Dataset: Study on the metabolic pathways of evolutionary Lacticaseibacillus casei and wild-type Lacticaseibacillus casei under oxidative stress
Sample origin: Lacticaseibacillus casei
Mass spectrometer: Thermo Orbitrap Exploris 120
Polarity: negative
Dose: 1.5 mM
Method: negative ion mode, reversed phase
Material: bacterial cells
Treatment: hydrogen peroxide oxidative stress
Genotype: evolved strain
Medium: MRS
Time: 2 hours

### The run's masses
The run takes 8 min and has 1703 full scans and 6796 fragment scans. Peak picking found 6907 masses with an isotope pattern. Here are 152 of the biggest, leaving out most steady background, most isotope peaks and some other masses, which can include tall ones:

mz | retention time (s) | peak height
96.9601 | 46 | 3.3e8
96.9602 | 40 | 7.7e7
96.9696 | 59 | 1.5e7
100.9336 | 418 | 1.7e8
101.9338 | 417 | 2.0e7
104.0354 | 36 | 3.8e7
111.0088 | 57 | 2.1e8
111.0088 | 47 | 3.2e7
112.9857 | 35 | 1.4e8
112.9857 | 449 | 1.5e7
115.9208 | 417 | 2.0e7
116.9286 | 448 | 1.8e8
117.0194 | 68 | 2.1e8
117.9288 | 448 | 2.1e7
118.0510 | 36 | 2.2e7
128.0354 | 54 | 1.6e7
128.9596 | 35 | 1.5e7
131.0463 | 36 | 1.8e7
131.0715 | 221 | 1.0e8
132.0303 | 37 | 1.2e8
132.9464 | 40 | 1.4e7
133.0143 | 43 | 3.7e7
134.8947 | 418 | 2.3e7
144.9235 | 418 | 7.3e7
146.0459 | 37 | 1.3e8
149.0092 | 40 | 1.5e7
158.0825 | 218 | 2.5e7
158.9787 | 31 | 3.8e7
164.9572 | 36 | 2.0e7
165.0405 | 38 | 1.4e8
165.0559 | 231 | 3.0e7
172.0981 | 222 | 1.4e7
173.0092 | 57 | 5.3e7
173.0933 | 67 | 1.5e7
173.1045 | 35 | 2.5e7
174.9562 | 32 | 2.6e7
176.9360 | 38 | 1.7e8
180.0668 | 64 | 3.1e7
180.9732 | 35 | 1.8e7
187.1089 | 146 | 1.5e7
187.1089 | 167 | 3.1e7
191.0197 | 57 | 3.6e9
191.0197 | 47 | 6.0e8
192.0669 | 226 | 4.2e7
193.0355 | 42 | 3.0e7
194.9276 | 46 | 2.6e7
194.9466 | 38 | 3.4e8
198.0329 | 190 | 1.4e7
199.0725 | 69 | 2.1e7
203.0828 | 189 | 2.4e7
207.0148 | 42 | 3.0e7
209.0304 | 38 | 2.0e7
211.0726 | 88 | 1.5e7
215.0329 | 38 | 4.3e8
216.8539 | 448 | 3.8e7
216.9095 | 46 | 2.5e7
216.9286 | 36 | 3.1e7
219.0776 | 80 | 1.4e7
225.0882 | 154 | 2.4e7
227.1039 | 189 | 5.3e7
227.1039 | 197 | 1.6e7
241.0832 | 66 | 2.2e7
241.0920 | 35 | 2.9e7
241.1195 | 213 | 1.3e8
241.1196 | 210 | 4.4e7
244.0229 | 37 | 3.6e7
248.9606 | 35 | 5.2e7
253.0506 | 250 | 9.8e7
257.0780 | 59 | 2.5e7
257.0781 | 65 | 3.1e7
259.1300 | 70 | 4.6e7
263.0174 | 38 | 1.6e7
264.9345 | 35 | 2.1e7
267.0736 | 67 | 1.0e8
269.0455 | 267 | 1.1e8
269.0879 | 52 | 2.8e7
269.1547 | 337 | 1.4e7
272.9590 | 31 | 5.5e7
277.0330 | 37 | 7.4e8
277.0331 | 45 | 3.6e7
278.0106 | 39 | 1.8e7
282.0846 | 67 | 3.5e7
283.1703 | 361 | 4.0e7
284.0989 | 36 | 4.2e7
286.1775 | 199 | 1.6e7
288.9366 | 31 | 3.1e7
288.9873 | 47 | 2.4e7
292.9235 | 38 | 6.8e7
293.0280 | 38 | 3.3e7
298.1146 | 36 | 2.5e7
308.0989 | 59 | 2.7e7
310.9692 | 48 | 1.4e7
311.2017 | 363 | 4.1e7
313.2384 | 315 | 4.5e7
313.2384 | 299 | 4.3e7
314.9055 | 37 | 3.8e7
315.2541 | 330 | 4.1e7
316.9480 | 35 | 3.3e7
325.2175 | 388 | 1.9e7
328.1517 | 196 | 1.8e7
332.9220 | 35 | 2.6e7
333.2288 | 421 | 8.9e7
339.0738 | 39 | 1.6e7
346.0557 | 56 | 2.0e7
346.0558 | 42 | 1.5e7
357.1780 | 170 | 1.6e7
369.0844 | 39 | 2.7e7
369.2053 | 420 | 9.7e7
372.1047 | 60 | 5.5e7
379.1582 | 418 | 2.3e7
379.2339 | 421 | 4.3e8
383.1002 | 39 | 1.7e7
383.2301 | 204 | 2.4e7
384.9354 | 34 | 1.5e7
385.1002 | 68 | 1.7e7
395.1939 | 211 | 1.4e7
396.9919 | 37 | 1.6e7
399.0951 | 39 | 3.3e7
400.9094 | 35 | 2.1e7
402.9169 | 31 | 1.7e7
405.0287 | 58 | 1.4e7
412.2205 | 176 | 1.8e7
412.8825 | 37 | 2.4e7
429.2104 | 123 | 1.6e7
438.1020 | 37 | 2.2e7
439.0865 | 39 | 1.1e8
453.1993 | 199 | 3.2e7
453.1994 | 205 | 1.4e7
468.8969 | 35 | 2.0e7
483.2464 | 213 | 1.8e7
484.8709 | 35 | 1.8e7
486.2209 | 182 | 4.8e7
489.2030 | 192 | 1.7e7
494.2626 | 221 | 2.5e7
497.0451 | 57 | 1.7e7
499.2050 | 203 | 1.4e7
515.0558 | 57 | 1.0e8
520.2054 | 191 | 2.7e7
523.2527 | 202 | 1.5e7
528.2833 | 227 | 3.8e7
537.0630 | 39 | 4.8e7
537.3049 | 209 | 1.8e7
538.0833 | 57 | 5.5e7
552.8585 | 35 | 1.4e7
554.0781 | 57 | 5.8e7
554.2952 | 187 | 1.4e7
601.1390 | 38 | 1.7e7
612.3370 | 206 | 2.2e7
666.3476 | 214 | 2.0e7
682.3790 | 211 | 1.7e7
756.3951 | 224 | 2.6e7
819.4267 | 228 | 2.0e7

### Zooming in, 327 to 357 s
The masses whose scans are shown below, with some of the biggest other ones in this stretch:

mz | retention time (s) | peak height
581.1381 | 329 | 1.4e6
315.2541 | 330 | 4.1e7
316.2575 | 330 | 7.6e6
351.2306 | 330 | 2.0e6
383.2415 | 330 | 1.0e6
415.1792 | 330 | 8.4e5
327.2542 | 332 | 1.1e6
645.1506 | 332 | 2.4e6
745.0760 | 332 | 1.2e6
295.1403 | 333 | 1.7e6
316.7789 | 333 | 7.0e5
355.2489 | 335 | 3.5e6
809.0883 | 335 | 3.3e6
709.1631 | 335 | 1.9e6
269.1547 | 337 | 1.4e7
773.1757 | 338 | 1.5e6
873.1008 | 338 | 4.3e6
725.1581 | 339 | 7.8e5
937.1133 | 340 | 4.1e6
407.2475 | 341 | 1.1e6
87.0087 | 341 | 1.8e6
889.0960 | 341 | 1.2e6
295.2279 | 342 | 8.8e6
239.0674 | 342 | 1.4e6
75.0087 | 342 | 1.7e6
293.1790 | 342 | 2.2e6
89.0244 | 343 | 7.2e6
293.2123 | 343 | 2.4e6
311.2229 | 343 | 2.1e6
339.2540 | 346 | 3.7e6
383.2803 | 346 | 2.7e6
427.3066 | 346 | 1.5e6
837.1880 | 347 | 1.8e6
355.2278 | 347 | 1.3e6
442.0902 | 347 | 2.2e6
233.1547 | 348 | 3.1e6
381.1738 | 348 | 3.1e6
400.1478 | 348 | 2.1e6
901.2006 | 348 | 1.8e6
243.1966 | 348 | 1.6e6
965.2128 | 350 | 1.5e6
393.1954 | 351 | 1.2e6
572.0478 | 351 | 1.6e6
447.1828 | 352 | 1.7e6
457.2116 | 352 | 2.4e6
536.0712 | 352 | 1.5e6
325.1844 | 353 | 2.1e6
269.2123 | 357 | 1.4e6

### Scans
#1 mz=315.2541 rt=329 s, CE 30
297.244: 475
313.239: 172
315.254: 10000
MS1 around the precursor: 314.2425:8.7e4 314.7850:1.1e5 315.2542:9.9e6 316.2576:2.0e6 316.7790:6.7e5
Tentatively 11,18-dihydroxyoctadecanoic acid, O=C(O)CCCCCCCCCC(O)CCCCCCCO or a related isomer (C18H36O4, [M-H]-). (p = 0.51). Likely class: Fatty Acyls.
Peak assignments:
  315.254 = precursor
  297.244 = C18H33O3- loss of H2O
Ranked candidates for C18H36O4 [M-H]-:
  0.10 11,18-dihydroxyoctadecanoic acid, O=C(O)CCCCCCCCCC(O)CCCCCCCO
  0.10 9,18-dihydroxyoctadecanoic acid, O=C(O)CCCCCCCC(O)CCCCCCCCCO
  0.08 10,18-dihydroxyoctadecanoic acid, O=C(O)CCCCCCCCC(O)CCCCCCCCO
  0.06 9,10-Dihydroxystearic acid, CCCCCCCCC(O)C(O)CCCCCCCC(=O)O
  0.05 12,18-dihydroxyoctadecanoate, O=C(O)CCCCCCCCCCC(O)CCCCCCO
  0.61 something else

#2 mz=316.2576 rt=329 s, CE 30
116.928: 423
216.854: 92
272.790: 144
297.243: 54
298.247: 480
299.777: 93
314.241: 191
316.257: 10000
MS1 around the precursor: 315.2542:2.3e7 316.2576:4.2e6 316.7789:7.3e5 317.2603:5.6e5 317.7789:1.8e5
The ion is C18H35O4-. The selected precursor is its M+1 isotope peak.

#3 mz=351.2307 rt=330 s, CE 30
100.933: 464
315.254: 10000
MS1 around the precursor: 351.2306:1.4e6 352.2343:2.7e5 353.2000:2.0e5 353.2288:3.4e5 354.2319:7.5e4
Appears at about the same time as scan 1, and together they fit one molecule, C18H36O4, as [M-H]- there and [M+Cl]- here. That would make the ion C18H36ClO4-.
Peak assignments:
  315.254 = C18H35O4- loss of HCl

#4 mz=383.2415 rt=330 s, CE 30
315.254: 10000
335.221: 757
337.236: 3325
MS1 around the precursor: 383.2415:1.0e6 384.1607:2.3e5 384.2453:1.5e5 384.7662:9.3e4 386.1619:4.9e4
Elutes with scan 1, and together they fit one molecule, C18H36O4, as [M-H]- there and [M-H+HCOONa]- here. The ion is then C19H36NaO6-.
Peak assignments:
  337.236 = C18H34NaO4- loss of CH2O2
  335.221 = C18H32NaO4- loss of CH4O2
  315.254 = C18H35O4- loss of CHNaO2

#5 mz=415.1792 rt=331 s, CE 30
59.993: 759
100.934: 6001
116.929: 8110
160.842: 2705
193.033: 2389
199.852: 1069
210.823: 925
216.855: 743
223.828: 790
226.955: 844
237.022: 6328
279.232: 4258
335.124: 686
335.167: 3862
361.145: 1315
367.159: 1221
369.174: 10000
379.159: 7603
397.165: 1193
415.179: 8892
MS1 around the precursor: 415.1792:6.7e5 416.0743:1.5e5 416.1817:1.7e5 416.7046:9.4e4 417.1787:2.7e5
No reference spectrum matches. No formula scored well. Mass differences fit 2 H2O to 379.159, CH2O2 to 369.174.

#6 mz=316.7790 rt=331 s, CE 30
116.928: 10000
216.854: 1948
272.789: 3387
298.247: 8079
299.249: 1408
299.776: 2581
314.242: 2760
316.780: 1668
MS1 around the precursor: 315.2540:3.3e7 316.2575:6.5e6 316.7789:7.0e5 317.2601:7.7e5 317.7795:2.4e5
Likely inorganic or metal-containing ion. A better scan would help confirm this. (p = 0.78) The spectrum may be mixed.

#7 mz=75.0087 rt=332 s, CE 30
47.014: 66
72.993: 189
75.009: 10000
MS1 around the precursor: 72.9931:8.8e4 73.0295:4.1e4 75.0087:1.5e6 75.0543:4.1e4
The ion is C2H3O3-. A better scan would help confirm this.

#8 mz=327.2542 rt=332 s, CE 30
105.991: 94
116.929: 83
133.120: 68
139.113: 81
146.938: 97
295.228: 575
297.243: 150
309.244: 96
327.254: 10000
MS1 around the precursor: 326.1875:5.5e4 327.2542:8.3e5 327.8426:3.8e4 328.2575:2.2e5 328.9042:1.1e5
Ion C19H35O4-, likely [M-H]- of C19H36O4; structure open. (p = 0.93).
Peak assignments:
  327.254 = precursor
  309.244 = C19H33O3- loss of H2O
  297.243 = C18H33O3- loss of CH2O
  295.228 = C18H31O3- loss of CH4O
  139.113 = C9H15O- loss of C10H20O3

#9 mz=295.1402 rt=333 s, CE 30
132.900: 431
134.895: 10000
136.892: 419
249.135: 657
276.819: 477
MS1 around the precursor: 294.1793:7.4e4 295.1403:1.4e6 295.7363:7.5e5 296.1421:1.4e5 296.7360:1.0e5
Likely inorganic or metal-containing ion. (p = 0.80)

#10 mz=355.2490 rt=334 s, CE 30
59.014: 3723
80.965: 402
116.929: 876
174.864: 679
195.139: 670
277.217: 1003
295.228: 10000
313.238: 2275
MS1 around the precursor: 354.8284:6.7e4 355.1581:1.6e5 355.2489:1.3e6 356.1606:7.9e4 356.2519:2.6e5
The ion is C20H35O5-. (p = 1.00).
Peak assignments:
  313.238 = C18H33O4- loss of C2H2O
  295.228 = C18H31O3- loss of C2H4O2
  277.217 = C18H29O2- loss of C2H6O3
  195.139 = C12H19O2- loss of C8H16O3
  59.014 = C2H3O2-

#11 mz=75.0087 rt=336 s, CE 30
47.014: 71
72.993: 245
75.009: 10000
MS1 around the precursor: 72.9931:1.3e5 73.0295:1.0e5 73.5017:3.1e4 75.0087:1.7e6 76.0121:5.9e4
The ion is C2H3O3-. A better scan would help confirm this.

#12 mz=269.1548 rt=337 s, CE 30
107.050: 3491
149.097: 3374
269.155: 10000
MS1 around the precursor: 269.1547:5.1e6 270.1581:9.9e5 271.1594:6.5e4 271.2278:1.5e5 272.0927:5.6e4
Ion C18H21O2-, likely [M-H]- of C18H22O2; structure open. (p = 1.00). Likely class: Benzene and substituted derivatives.
Peak assignments:
  269.155 = precursor
  149.097 = C10H13O- loss of C8H8O
  107.050 = C7H7O- loss of C11H14O

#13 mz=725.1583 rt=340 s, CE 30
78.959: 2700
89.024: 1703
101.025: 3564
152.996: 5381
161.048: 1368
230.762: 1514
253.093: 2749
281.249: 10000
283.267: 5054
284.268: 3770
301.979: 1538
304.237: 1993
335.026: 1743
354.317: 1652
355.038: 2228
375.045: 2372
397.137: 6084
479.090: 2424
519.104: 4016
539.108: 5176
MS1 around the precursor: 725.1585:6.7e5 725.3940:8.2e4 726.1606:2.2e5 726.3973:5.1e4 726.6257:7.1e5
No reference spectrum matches. No formula scored well. By mass alone: 101.025 C4H5O3-, 89.024 C3H5O3-. Possible markers: 89.024 (lactate).

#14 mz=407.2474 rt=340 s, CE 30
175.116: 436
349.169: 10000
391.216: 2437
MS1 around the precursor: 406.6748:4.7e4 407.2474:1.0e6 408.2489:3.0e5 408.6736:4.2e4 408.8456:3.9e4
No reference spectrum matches. Candidate ion formulas, none certain: C20H39O6S-, score 0.29; C22H36N2O3P-, score 0.10.

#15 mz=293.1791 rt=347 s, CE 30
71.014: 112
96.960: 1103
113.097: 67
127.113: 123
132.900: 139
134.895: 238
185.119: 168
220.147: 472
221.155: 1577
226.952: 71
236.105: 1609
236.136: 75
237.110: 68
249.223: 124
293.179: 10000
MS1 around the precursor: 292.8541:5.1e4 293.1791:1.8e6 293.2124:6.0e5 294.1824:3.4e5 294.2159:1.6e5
[M-H]-, C14H30O4S, C(CCCCCC)CCCCCCCOS(=O)(=O)O, Myristyl sulfate [level 2] Chain, branch and double-bond positions are not determined. Compound class: Organic acids and derivatives > Organic sulfuric acids and derivatives.
Peak assignments:
  293.179 = precursor
  221.155 = C14H21O2-
  96.960 = HO4S- loss of C14H28
  71.014 = C3H3O2-

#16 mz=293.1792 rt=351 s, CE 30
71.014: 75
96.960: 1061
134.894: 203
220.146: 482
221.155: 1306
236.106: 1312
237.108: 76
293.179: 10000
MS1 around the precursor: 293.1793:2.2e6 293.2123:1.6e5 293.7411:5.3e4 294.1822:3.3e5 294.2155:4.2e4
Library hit: Myristyl sulfate; C14H30O4S; [M-H]-; CCCCCCCCCCCCCCOS(=O)(=O)O. Branching and double-bond position are not determined by this spectrum. Compound class: Organic acids and derivatives > Organic sulfuric acids and derivatives.
Peak assignments:
  293.179 = precursor
  221.155 = C14H21O2-
  96.960 = HO4S- loss of C14H28
  71.014 = C3H3O2-

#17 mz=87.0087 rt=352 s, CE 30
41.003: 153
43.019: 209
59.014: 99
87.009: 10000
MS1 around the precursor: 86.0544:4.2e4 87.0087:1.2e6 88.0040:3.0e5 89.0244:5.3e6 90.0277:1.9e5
The ion is C3H3O3-. (p = 1.00).
Peak assignments:
  87.009 = precursor
  59.014 = C2H3O2- loss of CO
  43.019 = C2H3O- loss of CO2
  41.003 = C2HO- loss of CH2O2

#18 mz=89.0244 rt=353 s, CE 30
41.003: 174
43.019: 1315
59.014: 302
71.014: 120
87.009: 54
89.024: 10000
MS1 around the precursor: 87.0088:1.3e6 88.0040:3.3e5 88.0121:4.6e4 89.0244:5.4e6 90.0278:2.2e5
The ion is C3H5O3-. May be an in-source fragment. (p = 1.00).
Peak assignments:
  89.024 = precursor
  71.014 = C3H3O2- loss of H2O
  59.014 = C2H3O2- loss of CH2O
  43.019 = C2H3O- loss of CH2O2
  41.003 = C2HO- loss of CH4O2

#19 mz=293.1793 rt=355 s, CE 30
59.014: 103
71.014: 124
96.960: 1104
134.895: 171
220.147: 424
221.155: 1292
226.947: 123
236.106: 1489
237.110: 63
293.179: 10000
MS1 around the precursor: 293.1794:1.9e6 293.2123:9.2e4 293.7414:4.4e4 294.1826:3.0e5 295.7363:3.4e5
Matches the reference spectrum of Myristyl sulfate. Formula C14H30O4S, ion [M-H]-, structure C(CCC)CCCCCCCCCCOS(=O)(=O)O. The spectrum does not place double bonds or branches. Compound class: Organic acids and derivatives / Organic sulfuric acids and derivatives.
Peak assignments:
  293.179 = precursor
  221.155 = C14H21O2-
  96.960 = HO4S- loss of C14H28
  71.014 = C3H3O2-
  59.014 = C2H3O2-

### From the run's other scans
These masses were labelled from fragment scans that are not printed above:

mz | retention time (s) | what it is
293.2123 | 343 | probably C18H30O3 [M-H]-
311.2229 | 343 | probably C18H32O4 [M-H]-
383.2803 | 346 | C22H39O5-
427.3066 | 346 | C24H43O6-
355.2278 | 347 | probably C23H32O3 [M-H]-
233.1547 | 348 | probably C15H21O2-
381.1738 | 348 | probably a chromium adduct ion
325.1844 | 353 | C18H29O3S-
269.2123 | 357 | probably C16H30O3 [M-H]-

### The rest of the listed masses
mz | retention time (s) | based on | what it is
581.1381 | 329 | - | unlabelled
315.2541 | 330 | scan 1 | tentatively 11,18-dihydroxyoctadecanoic acid or an isomer, C18H36O4 [M-H]-
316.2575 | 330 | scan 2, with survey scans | probably an isotope peak of 315.2541
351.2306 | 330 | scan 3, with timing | probably [M+Cl]- of the molecule that gives 315.2541 (tentatively 11,18-dihydroxyoctadecanoic acid or an isomer)
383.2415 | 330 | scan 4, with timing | probably [M-H+HCOONa]- of the molecule that gives 315.2541 (tentatively 11,18-dihydroxyoctadecanoic acid or an isomer)
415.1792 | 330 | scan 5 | unlabelled
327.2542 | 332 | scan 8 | probably C19H36O4 [M-H]-
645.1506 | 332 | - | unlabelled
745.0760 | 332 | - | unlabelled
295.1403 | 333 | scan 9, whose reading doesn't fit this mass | unlabelled
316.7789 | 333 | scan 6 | probably an inorganic or metal-containing ion
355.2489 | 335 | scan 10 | C20H35O5-
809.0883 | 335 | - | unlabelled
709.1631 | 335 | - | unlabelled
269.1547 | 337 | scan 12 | probably C18H22O2 [M-H]-
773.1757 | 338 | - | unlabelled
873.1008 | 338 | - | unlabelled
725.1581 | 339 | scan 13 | unlabelled
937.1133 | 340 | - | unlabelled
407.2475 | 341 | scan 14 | unlabelled
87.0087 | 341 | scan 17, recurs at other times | C3H3O3- (perhaps background, or a peak's tail)
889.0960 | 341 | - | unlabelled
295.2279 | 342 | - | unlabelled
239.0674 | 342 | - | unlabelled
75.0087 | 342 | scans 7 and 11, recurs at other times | probably C2H3O3- (perhaps background, or a peak's tail)
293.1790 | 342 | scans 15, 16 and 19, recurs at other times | putatively Myristyl sulfate or an isomer, C14H30O4S [M-H]-, usually a lab contaminant (perhaps background, or a peak's tail)
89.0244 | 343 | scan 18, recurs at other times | C3H5O3- (perhaps background, or a peak's tail)
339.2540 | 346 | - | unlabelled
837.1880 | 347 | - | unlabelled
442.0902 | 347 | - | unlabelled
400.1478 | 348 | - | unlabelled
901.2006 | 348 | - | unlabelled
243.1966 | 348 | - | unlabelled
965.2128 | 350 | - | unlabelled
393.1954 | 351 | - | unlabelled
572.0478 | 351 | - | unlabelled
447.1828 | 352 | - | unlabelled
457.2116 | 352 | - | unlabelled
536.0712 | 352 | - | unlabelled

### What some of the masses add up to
- At 330 s, 3 masses probably come from one molecule, tentatively 11,18-dihydroxyoctadecanoic acid or an isomer (C18H36O4): 315.2541 [M-H]-, 351.2306 [M+Cl]- and 383.2415 [M-H+HCOONa]-.